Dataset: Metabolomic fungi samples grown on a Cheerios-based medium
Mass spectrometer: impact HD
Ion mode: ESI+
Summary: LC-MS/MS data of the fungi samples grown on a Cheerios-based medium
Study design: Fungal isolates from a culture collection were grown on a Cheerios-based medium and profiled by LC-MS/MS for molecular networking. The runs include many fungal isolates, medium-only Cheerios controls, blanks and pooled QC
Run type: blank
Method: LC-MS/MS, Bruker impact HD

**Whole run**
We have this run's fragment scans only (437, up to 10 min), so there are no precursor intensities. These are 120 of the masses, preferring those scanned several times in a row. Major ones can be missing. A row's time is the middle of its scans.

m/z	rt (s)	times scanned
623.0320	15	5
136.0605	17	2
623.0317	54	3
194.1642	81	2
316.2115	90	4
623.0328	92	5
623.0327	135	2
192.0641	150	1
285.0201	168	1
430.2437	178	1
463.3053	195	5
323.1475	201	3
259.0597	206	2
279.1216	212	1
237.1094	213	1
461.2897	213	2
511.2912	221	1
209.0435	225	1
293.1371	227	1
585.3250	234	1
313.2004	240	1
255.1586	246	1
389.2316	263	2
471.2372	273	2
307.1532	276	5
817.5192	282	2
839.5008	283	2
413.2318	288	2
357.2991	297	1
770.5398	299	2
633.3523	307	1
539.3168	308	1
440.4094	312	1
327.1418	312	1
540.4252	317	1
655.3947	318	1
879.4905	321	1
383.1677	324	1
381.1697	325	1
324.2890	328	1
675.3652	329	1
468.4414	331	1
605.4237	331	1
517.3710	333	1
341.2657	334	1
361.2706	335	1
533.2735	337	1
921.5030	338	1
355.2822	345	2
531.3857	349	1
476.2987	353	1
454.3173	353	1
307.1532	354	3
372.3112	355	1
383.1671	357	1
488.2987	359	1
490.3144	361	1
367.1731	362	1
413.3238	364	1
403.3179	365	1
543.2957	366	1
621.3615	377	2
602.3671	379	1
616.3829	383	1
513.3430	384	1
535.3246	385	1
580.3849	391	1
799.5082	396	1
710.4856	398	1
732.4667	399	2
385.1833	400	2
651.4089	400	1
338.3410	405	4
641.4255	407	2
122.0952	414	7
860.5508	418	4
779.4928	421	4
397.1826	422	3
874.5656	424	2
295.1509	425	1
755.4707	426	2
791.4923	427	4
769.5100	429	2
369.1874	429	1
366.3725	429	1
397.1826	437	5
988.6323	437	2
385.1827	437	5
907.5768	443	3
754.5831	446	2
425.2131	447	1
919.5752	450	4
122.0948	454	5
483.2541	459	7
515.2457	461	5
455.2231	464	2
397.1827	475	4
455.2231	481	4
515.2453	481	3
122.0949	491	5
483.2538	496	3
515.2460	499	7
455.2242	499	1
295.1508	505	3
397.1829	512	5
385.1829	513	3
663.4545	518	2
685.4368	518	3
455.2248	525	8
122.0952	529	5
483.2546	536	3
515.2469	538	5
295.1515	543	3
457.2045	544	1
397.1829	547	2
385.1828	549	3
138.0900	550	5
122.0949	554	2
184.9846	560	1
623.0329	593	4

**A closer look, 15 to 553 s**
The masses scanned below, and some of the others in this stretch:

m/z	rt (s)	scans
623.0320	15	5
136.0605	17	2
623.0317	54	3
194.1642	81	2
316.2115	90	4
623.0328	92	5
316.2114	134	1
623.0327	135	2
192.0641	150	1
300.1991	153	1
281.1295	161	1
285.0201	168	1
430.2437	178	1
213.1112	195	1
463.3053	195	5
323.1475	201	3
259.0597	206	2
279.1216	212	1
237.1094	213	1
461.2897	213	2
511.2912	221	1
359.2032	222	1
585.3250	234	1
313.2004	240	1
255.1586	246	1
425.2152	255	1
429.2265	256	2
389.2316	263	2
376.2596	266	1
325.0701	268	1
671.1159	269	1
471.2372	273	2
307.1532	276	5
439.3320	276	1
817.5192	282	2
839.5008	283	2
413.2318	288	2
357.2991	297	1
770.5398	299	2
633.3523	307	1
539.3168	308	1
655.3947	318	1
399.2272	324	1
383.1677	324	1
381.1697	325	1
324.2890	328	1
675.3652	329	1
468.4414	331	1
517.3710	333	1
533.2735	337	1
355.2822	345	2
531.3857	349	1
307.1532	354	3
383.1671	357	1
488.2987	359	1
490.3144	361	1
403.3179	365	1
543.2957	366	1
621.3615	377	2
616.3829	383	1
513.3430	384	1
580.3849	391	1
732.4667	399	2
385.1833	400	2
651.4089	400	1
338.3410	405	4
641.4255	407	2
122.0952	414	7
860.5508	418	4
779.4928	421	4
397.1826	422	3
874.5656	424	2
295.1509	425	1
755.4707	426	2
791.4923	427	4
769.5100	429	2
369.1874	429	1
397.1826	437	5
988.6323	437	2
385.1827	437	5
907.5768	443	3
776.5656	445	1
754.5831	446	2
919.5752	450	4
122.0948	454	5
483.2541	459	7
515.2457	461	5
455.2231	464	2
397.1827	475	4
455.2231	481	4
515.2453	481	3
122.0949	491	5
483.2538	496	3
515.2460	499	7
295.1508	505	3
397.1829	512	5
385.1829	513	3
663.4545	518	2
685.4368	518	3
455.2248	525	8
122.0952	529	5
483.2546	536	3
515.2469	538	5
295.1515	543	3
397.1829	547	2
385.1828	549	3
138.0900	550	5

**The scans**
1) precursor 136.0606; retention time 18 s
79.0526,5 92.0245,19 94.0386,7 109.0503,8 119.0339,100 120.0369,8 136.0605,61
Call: Composition C5H6N5+; not identified further. (p = 1.00). Class: Imidazopyrimidines.
Annotated peaks:
- 136.0605 = C5H6N5+ precursor
- 119.0339 = C5H3N4+
- 109.0503 = C4H5N4+
- 94.0386 = C4H4N3+
- 92.0245 = C4H2N3+

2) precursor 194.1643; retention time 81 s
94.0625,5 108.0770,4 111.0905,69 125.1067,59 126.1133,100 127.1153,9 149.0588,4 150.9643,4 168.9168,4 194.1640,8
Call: Composition C11H20N3+; not identified further. (p = 0.99).
Annotated peaks:
- 194.1640 = C11H20N3+ precursor
- 125.1067 = C7H13N2+
- 111.0905 = C6H11N2+

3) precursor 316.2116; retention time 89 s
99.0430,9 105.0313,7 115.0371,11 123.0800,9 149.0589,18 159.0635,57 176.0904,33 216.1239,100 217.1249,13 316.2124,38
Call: Composition C16H30NO5+; not identified further. (p = 1.00).
Annotated peaks:
- 316.2124 = C16H30NO5+ precursor
- 176.0904 = C7H14NO4+
- 159.0635 = C7H11O4+
- 149.0589 = C9H9O2+
- 123.0800 = C8H11O+
- 115.0371 = C5H7O3+
- 99.0430 = C5H7O2+

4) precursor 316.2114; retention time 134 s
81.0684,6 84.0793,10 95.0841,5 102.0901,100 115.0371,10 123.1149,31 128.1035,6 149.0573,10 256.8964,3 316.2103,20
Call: Ion C16H30NO5+, likely [M+H]+ of C16H29NO5; structure open. (p = 0.89). Class: Fatty Acyls.
Annotated peaks:
- 316.2103 = C16H30NO5+ precursor
- 149.0573 = C9H9O2+
- 123.1149 = C9H15+
- 115.0371 = C5H7O3+
- 102.0901 = C5H12NO+
- 95.0841 = C7H11+
- 84.0793 = C5H10N+
- 81.0684 = C6H9+
Candidates for C16H29NO5 [M+H]+, with the chance of each:
- COC(=O)CCC(=O)OCCN1C(C)(C)CC(O)CC1(C)C (0.11)
- CC1(C)CC(OC(=O)CCCC(=O)O)CC(C)(C)N1CCO (in silico) (0.03)
- COC(=O)CCC(=O)OC1CC(C)(C)N(CCO)C(C)(C)C1 (in silico) (0.03)
- not listed (0.83)

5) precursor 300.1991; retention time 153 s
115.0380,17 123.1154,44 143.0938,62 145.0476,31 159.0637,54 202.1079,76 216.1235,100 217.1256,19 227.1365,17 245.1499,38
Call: Not annotated.

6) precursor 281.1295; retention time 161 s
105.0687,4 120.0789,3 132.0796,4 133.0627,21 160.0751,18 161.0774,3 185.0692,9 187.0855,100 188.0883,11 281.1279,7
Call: Ranked ion formulas (unconfirmed): C17H17N2O2+, score 0.38.

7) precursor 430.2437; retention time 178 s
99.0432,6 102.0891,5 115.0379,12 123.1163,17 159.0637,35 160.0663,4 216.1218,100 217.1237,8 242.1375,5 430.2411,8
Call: [M+H]+ of C21H35NO8, probably COC(=O)CCC(=O)OCCN1C(C)(C)CC(OC(=O)CCC(=O)OC)CC1(C)C. (p = 0.78).
Annotated peaks:
- 430.2411 = C21H36NO8+ precursor
- 242.1375 = C12H20NO4+
- 216.1218 = C10H18NO4+
- 159.0637 = C7H11O4+
- 123.1163 = C9H15+
- 115.0379 = C5H7O3+
- 99.0432 = C5H7O2+
Candidates for C21H35NO8 [M+H]+, with the chance of each:
- COC(=O)CCC(=O)OCCN1C(C)(C)CC(OC(=O)CCC(=O)OC)CC1(C)C (0.78)
- not listed (0.22)

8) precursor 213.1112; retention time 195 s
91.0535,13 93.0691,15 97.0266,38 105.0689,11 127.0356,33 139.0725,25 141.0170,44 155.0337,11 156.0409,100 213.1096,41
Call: Ion C11H17O4+, likely [M+H]+ of C11H16O4; structure open. (p = 0.98).
Annotated peaks:
- 213.1096 = C11H17O4+ precursor
- 155.0337 = C7H7O4+
- 141.0170 = C6H5O4+
- 105.0689 = C8H9+
- 97.0266 = C5H5O2+
- 93.0691 = C7H9+
- 91.0535 = C7H7+
Candidates for C11H16O4 [M+H]+, with the chance of each:
- 3-hydroxy-6-(hydroxymethyl)-2-pentylpyran-4-one, CCCCCc1oc(CO)cc(=O)c1O (0.21)
- not listed (0.79)

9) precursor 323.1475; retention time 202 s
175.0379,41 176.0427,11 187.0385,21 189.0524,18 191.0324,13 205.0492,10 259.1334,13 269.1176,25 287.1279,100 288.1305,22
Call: Ion C17H23O6+, likely [M+H]+ of C17H22O6; structure open. (p = 0.87).
Annotated peaks:
- 287.1279 = C17H19O4+
- 269.1176 = C17H17O3+
- 205.0492 = C11H9O4+
- 191.0324 = C10H7O4+
- 189.0524 = C11H9O3+
- 175.0379 = C10H7O3+

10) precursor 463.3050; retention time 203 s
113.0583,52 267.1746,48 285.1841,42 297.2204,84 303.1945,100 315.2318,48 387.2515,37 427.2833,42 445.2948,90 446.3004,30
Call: Ion C27H43O6+, likely [M+H]+ of C27H42O6; structure open. (p = 0.74).
Annotated peaks:
- 445.2948 = C27H41O5+
- 427.2833 = C27H39O4+
- 387.2515 = C24H35O4+
- 315.2318 = C21H31O2+
- 303.1945 = C19H27O3+
- 297.2204 = C21H29O+
- 285.1841 = C19H25O2+
- 113.0583 = C6H9O2+

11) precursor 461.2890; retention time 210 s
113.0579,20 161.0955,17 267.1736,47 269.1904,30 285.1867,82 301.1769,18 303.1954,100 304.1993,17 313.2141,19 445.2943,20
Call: Composition C27H41O6+; not identified further. (p = 0.98).
Annotated peaks:
- 313.2141 = C21H29O2+
- 303.1954 = C19H27O3+
- 301.1769 = C19H25O3+
- 267.1736 = C19H23O+
- 161.0955 = C11H13O+
- 113.0579 = C6H9O2+

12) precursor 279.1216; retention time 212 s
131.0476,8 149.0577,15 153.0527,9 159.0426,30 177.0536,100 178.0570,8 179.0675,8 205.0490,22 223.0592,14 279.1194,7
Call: Ion C15H19O5+, likely [M+H]+ of C15H18O5; structure open. (p = 0.77).
Annotated peaks:
- 279.1194 = C15H19O5+ precursor
- 223.0592 = C11H11O5+
- 205.0490 = C11H9O4+
- 177.0536 = C10H9O3+
- 159.0426 = C10H7O2+
- 153.0527 = C8H9O3+
- 149.0577 = C9H9O2+
- 131.0476 = C9H7O+

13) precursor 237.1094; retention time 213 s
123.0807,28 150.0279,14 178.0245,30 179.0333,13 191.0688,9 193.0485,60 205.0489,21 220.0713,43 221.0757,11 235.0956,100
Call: Best ion formula, uncertain: C11H18NaO4+. The call may need more than this one scan.

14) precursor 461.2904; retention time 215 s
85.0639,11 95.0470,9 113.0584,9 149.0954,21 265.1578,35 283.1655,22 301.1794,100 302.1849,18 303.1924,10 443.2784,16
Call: Composition C27H41O6+; not identified further. (p = 1.00).
Annotated peaks:
- 443.2784 = C27H39O5+
- 303.1924 = C19H27O3+
- 301.1794 = C19H25O3+
- 283.1655 = C19H23O2+
- 149.0954 = C10H13O+
- 113.0584 = C6H9O2+
- 85.0639 = C5H9O+

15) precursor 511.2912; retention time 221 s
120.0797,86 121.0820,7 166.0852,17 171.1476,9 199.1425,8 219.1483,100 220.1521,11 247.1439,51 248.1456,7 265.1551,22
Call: [M+H]+ of C28H38N4O5; a weak lead is Bilaid A, CC(C)C(NC(=O)C(N)Cc1ccccc1)C(=O)NC(C(=O)NC(Cc1ccccc1)C(=O)O)C(C)C or something close to it. (p = 0.70).
Annotated peaks:
- 247.1439 = C14H19N2O2+
- 219.1483 = C13H19N2O+
- 199.1425 = C10H19N2O2+
- 171.1476 = C9H19N2O+
- 166.0852 = C9H12NO2+
- 120.0797 = C8H10N+

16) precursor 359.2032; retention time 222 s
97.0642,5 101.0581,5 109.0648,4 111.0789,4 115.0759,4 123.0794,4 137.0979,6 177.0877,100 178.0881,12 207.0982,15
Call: Best ion formula, uncertain: C22H31O2S+. This scan alone may not settle the call. Some main peaks are unassigned, so the spectrum may be mixed.

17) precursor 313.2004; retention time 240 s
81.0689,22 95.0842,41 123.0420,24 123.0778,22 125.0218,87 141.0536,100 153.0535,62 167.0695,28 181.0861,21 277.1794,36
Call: Ion C17H29O5+, likely [M+H]+ of C17H28O5; structure open. (p = 0.98). Class: Fatty Acyls.
Annotated peaks:
- 277.1794 = C17H25O3+
- 167.0695 = C9H11O3+
- 153.0535 = C8H9O3+
- 141.0536 = C7H9O3+
- 125.0218 = C6H5O3+
- 95.0842 = C7H11+
- 81.0689 = C6H9+

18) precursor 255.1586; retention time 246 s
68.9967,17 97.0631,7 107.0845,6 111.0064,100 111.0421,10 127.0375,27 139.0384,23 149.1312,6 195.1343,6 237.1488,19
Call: Ion C14H23O4+, likely [M+H]+ of C14H22O4; structure open. (p = 0.97).
Annotated peaks:
- 237.1488 = C14H21O3+
- 149.1312 = C11H17+
- 139.0384 = C7H7O3+
- 127.0375 = C6H7O3+
- 111.0421 = C6H7O2+
- 111.0064 = C5H3O3+
- 107.0845 = C8H11+
- 97.0631 = C6H9O+
- 68.9967 = C3HO2+
Candidates for C14H22O4 [M+H]+, with the chance of each:
- CCCCCCCC(O)Cc1cc(O)cc(=O)o1 (in silico) (0.06)
- O=c1cc(O)cc(CCCCCCCCCO)o1 (in silico) (0.04)
- not listed (0.90)

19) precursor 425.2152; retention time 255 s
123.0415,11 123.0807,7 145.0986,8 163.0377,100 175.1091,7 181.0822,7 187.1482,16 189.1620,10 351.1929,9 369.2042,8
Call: Best ion formula, uncertain: C20H34NaO8+. The call may need more than this one scan. (p = 0.65).
Annotated peaks:
- 189.1620 = C14H21+
- 187.1482 = C14H19+
- 163.0377 = C9H7O3+
- 123.0807 = C8H11O+

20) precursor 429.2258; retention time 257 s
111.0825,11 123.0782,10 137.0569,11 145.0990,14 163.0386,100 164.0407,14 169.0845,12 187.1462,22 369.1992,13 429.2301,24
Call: Composition C25H33O6+; not identified further. (p = 0.96).
Annotated peaks:
- 187.1462 = C14H19+
- 169.0845 = C9H13O3+
- 163.0386 = C9H7O3+
- 145.0990 = C11H13+

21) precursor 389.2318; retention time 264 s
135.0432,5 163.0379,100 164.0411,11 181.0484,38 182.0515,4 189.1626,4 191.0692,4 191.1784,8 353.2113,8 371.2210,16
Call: [M+H]+ of C23H32O5; a weak lead is Mer-NF5003E, CC1CCC2C(C)(C)C(O)CCC2(C)C12Cc1c(O)cc(CO)c(C=O)c1O2 or something close to it. (p = 0.62).
Annotated peaks:
- 371.2210 = C23H31O4+
- 353.2113 = C23H29O3+
- 191.1784 = C14H23+
- 181.0484 = C9H9O4+
- 163.0379 = C9H7O3+
- 135.0432 = C8H7O2+
Candidates for C23H32O5 [M+H]+, with the chance of each:
- Mer-NF5003E, CC1CCC2C(C)(C)C(O)CCC2(C)C12Cc1c(O)cc(CO)c(C=O)c1O2 (0.36)
- Myrothecisin D, CC1CCC2C(=CCC(O)C2(C)C)C1(C)Cc1c(O)cc(CO)c(C=O)c1O (0.19)
- CC1CCC2C(C)(C)C(O)CCC2(C)C12Cc1c(cc(CO)c(C=O)c1O)O2 (0.13)
- not listed (0.32)

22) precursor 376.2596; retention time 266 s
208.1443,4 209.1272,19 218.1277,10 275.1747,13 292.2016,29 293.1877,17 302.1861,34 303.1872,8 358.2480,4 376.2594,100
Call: [M+H]+ of C21H33N3O3, probably CC(C)(C)C(=O)Nc1cc(NC(=O)C(C)(C)C)cc(NC(=O)C(C)(C)C)c1. (p = 0.70).
Annotated peaks:
- 376.2594 = C21H34N3O3+ precursor
- 358.2480 = C21H32N3O2+
- 275.1747 = C16H23N2O2+
- 218.1277 = C12H16N3O+
- 209.1272 = C11H17N2O2+
Candidates for C21H33N3O3 [M+H]+, with the chance of each:
- CC(C)(C)C(=O)Nc1cc(NC(=O)C(C)(C)C)cc(NC(=O)C(C)(C)C)c1 (0.70)
- not listed (0.30)

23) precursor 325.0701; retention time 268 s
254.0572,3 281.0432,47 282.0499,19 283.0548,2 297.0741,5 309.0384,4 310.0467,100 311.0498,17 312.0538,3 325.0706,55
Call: C18H12O6, seen as [M+H]+. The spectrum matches Sterigmatocystin, c1(OC)cc2c(c3oc4cccc(O)c4c(=O)c13)C1C=COC1O2 (MSI level 2).
Annotated peaks:
- 325.0706 = C18H13O6+ precursor
- 309.0384 = C17H9O6+
- 297.0741 = C17H13O5+
- 281.0432 = C16H9O5+

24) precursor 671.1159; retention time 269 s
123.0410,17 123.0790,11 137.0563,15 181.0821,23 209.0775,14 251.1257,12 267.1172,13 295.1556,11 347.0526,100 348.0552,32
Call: Elutes with scan 23, and together they fit one molecule, C18H12O6, as [M+H]+ there and [2M+Na]+ here. [2M+Na]+ of C18H12O6, probably Sterigmatocystin, COc1cc2c(c3oc4cccc(O)c4c(=O)c13)C1C=COC1O2. This ion alone may not settle the call. (p = 0.75).
Annotated peaks:
- 123.0790 = C8H11O+

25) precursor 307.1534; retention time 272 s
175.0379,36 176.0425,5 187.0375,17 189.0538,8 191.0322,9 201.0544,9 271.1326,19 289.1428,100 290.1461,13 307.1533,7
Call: Ion C17H23O5+, likely [M+H]+ of C17H22O5; structure open. (p = 0.93).
Annotated peaks:
- 307.1533 = C17H23O5+ precursor
- 289.1428 = C17H21O4+
- 271.1326 = C17H19O3+
- 191.0322 = C10H7O4+
- 189.0538 = C11H9O3+
- 175.0379 = C10H7O3+

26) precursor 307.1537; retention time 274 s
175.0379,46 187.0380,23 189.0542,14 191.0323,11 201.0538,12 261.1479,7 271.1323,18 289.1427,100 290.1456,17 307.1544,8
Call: Ion C17H23O5+, likely [M+H]+ of C17H22O5; structure open. (p = 0.92).
Annotated peaks:
- 307.1544 = C17H23O5+ precursor
- 289.1427 = C17H21O4+
- 271.1323 = C17H19O3+
- 261.1479 = C16H21O3+
- 191.0323 = C10H7O4+
- 189.0542 = C11H9O3+
- 175.0379 = C10H7O3+

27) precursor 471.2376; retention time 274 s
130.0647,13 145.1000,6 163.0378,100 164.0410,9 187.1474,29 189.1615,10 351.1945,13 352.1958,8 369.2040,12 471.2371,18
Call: Composition C27H35O7+; not identified further. (p = 0.99).
Annotated peaks:
- 471.2371 = C27H35O7+ precursor
- 369.2040 = C23H29O4+
- 351.1945 = C23H27O3+
- 189.1615 = C14H21+
- 187.1474 = C14H19+
- 163.0378 = C9H7O3+
- 145.1000 = C11H13+

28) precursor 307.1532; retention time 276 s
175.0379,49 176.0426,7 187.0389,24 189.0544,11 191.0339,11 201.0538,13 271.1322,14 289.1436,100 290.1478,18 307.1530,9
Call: Ion C17H23O5+, likely [M+H]+ of C17H22O5; structure open. (p = 0.71).
Annotated peaks:
- 307.1530 = C17H23O5+ precursor
- 289.1436 = C17H21O4+
- 271.1322 = C17H19O3+
- 191.0339 = C10H7O4+
- 189.0544 = C11H9O3+
- 175.0379 = C10H7O3+

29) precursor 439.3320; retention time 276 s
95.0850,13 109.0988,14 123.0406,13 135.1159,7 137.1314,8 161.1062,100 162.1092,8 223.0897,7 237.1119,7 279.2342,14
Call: Low-mass fragments fit 137.1314 C10H17+, 135.1159 C10H15+, 95.0850 C7H11+.

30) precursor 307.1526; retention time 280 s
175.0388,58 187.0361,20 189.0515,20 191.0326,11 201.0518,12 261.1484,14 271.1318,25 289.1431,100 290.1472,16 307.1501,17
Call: Ion C17H23O5+, likely [M+H]+ of C17H22O5; structure open. (p = 0.91).
Annotated peaks:
- 307.1501 = C17H23O5+ precursor
- 289.1431 = C17H21O4+
- 271.1318 = C17H19O3+
- 261.1484 = C16H21O3+
- 191.0326 = C10H7O4+
- 175.0388 = C10H7O3+

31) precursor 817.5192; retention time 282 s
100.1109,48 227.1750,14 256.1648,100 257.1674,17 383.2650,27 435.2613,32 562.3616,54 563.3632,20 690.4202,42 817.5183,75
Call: Best ion formula, uncertain: C41H69N8O9+. (p = 0.66).
Annotated peaks:
- 817.5183 = C41H69N8O9+ precursor
- 690.4202 = C39H56N5O6+
- 256.1648 = C12H22N3O3+
- 227.1750 = C12H23N2O2+
- 100.1109 = C6H14N+

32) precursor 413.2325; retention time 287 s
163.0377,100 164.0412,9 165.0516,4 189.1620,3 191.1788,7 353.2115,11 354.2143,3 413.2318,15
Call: [M+H-H2O]+ of C25H34O6; a weak lead is Stachybotrysin B, CC(=O)OC1CCC2(C)C(CCC(C)C23Cc2c(O)cc(CO)c(C=O)c2O3)C1(C)C or something close to it. (p = 0.61).
Annotated peaks:
- 413.2318 = C25H33O5+ precursor
- 353.2115 = C23H29O3+
- 191.1788 = C14H23+
- 163.0377 = C9H7O3+
Candidates for C25H34O6 [M+H-H2O]+, with the chance of each:
- Stachybotrysin B, CC(=O)OC1CCC2(C)C(CCC(C)C23Cc2c(O)cc(CO)c(C=O)c2O3)C1(C)C (0.06)
- Myrothecisin C, CC(=O)OC1CC=C2C(CCC(C)C2(C)Cc2c(O)cc(CO)c(C=O)c2O)C1(C)C (0.05)
- not listed (0.89)

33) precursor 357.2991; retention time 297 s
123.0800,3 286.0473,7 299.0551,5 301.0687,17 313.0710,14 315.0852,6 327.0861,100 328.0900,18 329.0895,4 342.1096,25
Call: Composition C21H41O4+; not identified further. This scan alone may not settle the call. Some main peaks are unassigned, so the spectrum may be mixed.

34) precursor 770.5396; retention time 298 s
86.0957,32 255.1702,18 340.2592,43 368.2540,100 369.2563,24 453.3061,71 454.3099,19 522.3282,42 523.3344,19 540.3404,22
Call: [M+H]+ of C38H71N7O9; a weak lead is CCCCCCCC(=O)NCC(=O)NC(C)C(=O)NC(CC(C)C)C(=O)NC(C)(C)C(=O)NC(CO)C(=O)NC(C(=O)NC(CO)CC(C)C)C(C)CC or something close to it. (p = 0.52).
Annotated peaks:
- 522.3282 = C26H44N5O6+
- 255.1702 = C13H23N2O3+
- 86.0957 = C5H12N+
Candidates for C38H71N7O9 [M+H]+, with the chance of each:
- CCCCCCCC(=O)NCC(=O)NC(C)C(=O)NC(CC(C)C)C(=O)NC(C)(C)C(=O)NC(CO)C(=O)NC(C(=O)NC(CO)CC(C)C)C(C)CC (0.23)
- not listed (0.77)

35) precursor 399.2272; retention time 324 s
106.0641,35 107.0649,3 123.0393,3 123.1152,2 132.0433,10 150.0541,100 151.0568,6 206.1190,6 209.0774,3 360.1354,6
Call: Ion C23H31N2O4+, likely [M+H]+ of C23H30N2O4; structure open. (p = 0.97).
Annotated peaks:
- 150.0541 = C8H8NO2+
- 132.0433 = C8H6NO+
- 106.0641 = C7H8N+
Candidates for C23H30N2O4 [M+H]+, with the chance of each:
- CCCCOC(=O)Nc1ccc(Cc2ccc(NC(=O)OCCCC)cc2)cc1 (0.20)
- CC(C)COC(=O)Nc1ccc(Cc2ccc(NC(=O)OCC(C)C)cc2)cc1 (0.19)
- not listed (0.61)

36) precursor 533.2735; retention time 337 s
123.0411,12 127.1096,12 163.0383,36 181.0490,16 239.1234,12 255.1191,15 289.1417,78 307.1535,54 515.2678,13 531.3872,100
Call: Best ion formula, uncertain: C29H41O9+. (p = 0.57).
Annotated peaks:
- 307.1535 = C17H23O5+
- 289.1417 = C17H21O4+
- 255.1191 = C13H19O5+
- 181.0490 = C9H9O4+
- 163.0383 = C9H7O3+
- 127.1096 = C8H15O+

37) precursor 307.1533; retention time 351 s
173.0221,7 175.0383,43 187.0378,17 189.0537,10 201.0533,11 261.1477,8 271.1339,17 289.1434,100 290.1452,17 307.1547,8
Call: Ion C17H23O5+, likely [M+H]+ of C17H22O5; structure open. (p = 0.72).
Annotated peaks:
- 307.1547 = C17H23O5+ precursor
- 289.1434 = C17H21O4+
- 261.1477 = C16H21O3+
- 189.0537 = C11H9O3+
- 175.0383 = C10H7O3+

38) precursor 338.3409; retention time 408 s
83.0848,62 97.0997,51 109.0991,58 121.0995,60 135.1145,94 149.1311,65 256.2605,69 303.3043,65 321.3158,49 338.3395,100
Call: Composition C22H44NO+; not identified further. (p = 1.00).
Annotated peaks:
- 338.3395 = C22H44NO+ precursor
- 303.3043 = C22H39+
- 256.2605 = C16H34NO+
- 149.1311 = C11H17+
- 135.1145 = C10H15+
- 121.0995 = C9H13+
- 109.0991 = C8H13+
- 97.0997 = C7H13+
- 83.0848 = C6H11+

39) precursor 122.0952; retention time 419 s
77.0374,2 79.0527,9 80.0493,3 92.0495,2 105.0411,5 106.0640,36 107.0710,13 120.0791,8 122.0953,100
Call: Ion C8H12N+, likely [M+H]+ of C8H11N; structure open. (p = 0.98). Class: Pyridines and derivatives.
Annotated peaks:
- 122.0953 = C8H12N+ precursor
- 106.0640 = C7H8N+
- 92.0495 = C6H6N+
- 80.0493 = C5H6N+
- 79.0527 = C6H7+
- 77.0374 = C6H5+
Candidates for C8H11N [M+H]+, with the chance of each:
- 2,4,6-Trimethylpyridine, Cc1cc(C)nc(C)c1 (0.38)
- 2,3,6-trimethylpyridine, Cc1ccc(C)c(C)n1 (0.04)
- not listed (0.58)

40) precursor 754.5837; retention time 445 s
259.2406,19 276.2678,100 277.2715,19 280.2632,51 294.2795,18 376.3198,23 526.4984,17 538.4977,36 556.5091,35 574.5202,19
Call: Ion C43H80NO9+, likely [M+H]+ of C43H79NO9; structure open. (p = 0.99).
Annotated peaks:
- 556.5091 = C37H66NO2+
- 526.4984 = C36H64NO+
- 376.3198 = C24H42NO2+
- 294.2795 = C19H36NO+
- 280.2632 = C18H34NO+
- 276.2678 = C19H34N+
- 259.2406 = C19H31+

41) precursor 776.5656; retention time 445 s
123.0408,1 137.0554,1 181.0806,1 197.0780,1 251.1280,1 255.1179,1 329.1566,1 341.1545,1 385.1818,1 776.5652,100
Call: Appears at about the same time as scan 40, and the two masses fit one molecule, C43H79NO9, as [M+H]+ there and [M+Na]+ here. Likely the lipid HexCer 37:3;O3 (C43H79NO9, [M+Na]+). This ion alone may not settle the call. (p = 0.88).
Annotated peaks:
- 776.5652 = C43H79NNaO9+ precursor
- 255.1179 = C11H20NaO5+
- 137.0554 = C6H10NaO2+

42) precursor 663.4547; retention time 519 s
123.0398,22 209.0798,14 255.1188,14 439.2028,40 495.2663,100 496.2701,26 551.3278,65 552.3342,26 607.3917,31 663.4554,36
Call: Formula C42H63O4P, ion [M+H]+. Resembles Tris(2,4-di-tert-butylphenyl)phosphate (CC(C)(C)c1ccc(OP(=O)(Oc2ccc(C(C)(C)C)cc2C(C)(C)C)Oc2ccc(C(C)(C)C)cc2C(C)(C)C)c(C(C)(C)C)c1) but not peak for peak; possibly an isomer.
Annotated peaks:
- 663.4554 = C42H64O4P+ precursor
- 607.3917 = C38H56O4P+
- 551.3278 = C34H48O4P+
- 495.2663 = C30H40O4P+
- 439.2028 = C26H32O4P+

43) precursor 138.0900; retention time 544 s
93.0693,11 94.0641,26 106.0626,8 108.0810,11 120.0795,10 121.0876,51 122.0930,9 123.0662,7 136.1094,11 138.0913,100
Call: Ion C8H12NO+, likely [M+H]+ of C8H11NO; structure open. (p = 0.91).
Annotated peaks:
- 138.0913 = C8H12NO+ precursor
- 120.0795 = C8H10N+
- 108.0810 = C7H10N+
- 94.0641 = C6H8N+
- 93.0693 = C7H9+

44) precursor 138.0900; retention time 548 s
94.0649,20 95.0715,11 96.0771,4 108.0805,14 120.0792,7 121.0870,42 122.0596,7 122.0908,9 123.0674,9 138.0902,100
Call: Ion C8H12NO+, likely [M+H]+ of C8H11NO; structure open. (p = 0.92).
Annotated peaks:
- 138.0902 = C8H12NO+ precursor
- 122.0596 = C7H8NO+
- 120.0792 = C8H10N+
- 108.0805 = C7H10N+
- 94.0649 = C6H8N+

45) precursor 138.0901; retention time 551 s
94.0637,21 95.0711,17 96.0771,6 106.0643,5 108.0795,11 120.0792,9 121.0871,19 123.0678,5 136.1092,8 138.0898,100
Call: Ion C8H12NO+, likely [M+H]+ of C8H11NO; structure open. (p = 0.91).
Annotated peaks:
- 138.0898 = C8H12NO+ precursor
- 120.0792 = C8H10N+
- 108.0795 = C7H10N+
- 106.0643 = C7H8N+
- 94.0637 = C6H8N+

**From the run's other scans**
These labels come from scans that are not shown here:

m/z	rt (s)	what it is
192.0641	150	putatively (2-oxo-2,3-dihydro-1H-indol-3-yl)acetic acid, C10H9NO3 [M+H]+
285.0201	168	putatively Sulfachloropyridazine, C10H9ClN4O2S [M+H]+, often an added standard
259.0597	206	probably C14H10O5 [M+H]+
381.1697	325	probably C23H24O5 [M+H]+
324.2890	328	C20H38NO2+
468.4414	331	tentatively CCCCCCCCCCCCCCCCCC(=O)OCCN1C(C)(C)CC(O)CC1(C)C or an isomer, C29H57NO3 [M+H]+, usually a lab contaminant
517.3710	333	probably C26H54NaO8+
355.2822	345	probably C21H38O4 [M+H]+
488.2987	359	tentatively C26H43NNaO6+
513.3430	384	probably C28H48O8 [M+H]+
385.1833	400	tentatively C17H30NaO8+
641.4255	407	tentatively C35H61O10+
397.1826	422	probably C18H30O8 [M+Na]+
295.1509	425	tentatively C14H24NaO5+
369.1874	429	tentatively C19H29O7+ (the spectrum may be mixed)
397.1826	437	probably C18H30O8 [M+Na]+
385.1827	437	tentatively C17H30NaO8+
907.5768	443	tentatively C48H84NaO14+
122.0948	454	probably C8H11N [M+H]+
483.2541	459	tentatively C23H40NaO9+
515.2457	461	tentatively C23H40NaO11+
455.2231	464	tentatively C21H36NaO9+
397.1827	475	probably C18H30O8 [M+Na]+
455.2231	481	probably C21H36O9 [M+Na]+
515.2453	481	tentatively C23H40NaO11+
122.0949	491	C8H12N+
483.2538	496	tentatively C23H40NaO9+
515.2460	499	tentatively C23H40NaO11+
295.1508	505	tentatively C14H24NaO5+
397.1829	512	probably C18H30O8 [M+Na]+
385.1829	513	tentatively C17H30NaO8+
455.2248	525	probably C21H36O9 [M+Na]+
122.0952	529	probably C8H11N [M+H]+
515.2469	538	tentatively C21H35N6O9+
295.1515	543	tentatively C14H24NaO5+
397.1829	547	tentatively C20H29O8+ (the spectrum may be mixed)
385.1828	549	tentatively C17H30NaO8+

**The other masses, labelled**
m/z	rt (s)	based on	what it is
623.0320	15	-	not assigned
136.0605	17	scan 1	C5H6N5+
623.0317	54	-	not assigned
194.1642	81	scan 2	C11H20N3+
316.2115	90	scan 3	C16H30NO5+
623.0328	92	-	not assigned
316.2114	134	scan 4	probably C16H29NO5 [M+H]+
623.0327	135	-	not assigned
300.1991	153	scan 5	not assigned
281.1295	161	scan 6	not assigned
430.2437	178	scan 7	likely COC(=O)CCC(=O)OCCN1C(C)(C)CC(OC(=O)CCC(=O)OC)CC1(C)C, C21H35NO8 [M+H]+, usually a lab contaminant
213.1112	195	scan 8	probably C11H16O4 [M+H]+
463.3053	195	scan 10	probably C27H42O6 [M+H]+
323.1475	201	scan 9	probably C17H22O6 [M+H]+
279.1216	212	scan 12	probably C15H18O5 [M+H]+
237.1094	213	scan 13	tentatively C11H18NaO4+
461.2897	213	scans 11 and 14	C27H41O6+
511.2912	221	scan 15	tentatively Bilaid A or an isomer, C28H38N4O5 [M+H]+
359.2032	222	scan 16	tentatively C22H31O2S+ (the spectrum may be mixed)
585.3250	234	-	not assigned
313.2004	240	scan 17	probably C17H28O5 [M+H]+
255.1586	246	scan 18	probably C14H22O4 [M+H]+
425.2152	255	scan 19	tentatively C20H34NaO8+
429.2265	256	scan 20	C25H33O6+
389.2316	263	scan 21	tentatively Mer-NF5003E or an isomer, C23H32O5 [M+H]+
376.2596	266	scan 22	likely CC(C)(C)C(=O)Nc1cc(NC(=O)C(C)(C)C)cc(NC(=O)C(C)(C)C)c1, C21H33N3O3 [M+H]+, usually a lab contaminant
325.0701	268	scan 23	putatively Sterigmatocystin, C18H12O6 [M+H]+
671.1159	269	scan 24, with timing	probably [2M+Na]+ of the molecule that gives 325.0701 (putatively Sterigmatocystin)
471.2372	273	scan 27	C27H35O7+
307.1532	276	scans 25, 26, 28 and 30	probably C17H22O5 [M+H]+
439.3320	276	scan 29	not assigned
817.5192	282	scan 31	tentatively C41H69N8O9+
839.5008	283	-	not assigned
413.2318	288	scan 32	tentatively Stachybotrysin B or an isomer, C25H34O6 [M+H-H2O]+
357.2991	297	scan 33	probably C21H41O4+ (the spectrum may be mixed)
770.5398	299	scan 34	tentatively CCCCCCCC(=O)NCC(=O)NC(C)C(=O)NC(CC(C)C)C(=O)NC(C)(C)C(=O)NC(CO)C(=O)NC(C(=O)NC(CO)CC(C)C)C(C)CC or an isomer, C38H71N7O9 [M+H]+
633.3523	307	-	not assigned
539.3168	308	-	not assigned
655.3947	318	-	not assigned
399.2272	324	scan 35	probably C23H30N2O4 [M+H]+
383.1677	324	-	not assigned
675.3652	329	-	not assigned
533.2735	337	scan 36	tentatively C29H41O9+
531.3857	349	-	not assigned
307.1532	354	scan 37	probably C17H22O5 [M+H]+
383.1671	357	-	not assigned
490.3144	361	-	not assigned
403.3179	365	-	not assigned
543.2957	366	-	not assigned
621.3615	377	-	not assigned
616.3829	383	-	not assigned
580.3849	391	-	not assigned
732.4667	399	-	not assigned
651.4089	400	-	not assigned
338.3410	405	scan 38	C22H44NO+
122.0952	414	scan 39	probably C8H11N [M+H]+
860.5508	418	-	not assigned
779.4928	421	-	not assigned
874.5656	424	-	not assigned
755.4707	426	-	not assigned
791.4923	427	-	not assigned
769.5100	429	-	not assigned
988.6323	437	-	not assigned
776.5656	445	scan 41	likely HexCer 37:3;O3, C43H79NO9 [M+Na]+
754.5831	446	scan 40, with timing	probably [M+H]+ of the molecule that gives 776.5656 (likely HexCer 37:3;O3)
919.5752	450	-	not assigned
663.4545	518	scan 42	tentatively Tris(2,4-di-tert-butylphenyl)phosphate or an isomer, C42H63O4P [M+H]+, usually a lab contaminant
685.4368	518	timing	probably [M+Na]+ of the molecule that gives 663.4545 (tentatively Tris(2,4-di-tert-butylphenyl)phosphate or an isomer), usually a lab contaminant
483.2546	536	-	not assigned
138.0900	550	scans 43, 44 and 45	probably C8H11NO [M+H]+

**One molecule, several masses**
- At 268 s, 2 masses probably come from one molecule, putatively Sterigmatocystin (C18H12O6): 325.0701 [M+H]+ and 671.1159 [2M+Na]+.
- At 445 s, 2 masses probably come from one molecule, likely HexCer 37:3;O3 (C43H79NO9): 776.5656 [M+Na]+ and 754.5831 [M+H]+.
- At 518 s, 2 masses probably come from one molecule, tentatively Tris(2,4-di-tert-butylphenyl)phosphate or an isomer (C42H63O4P), usually a lab contaminant: 663.4545 [M+H]+ and 685.4368 [M+Na]+.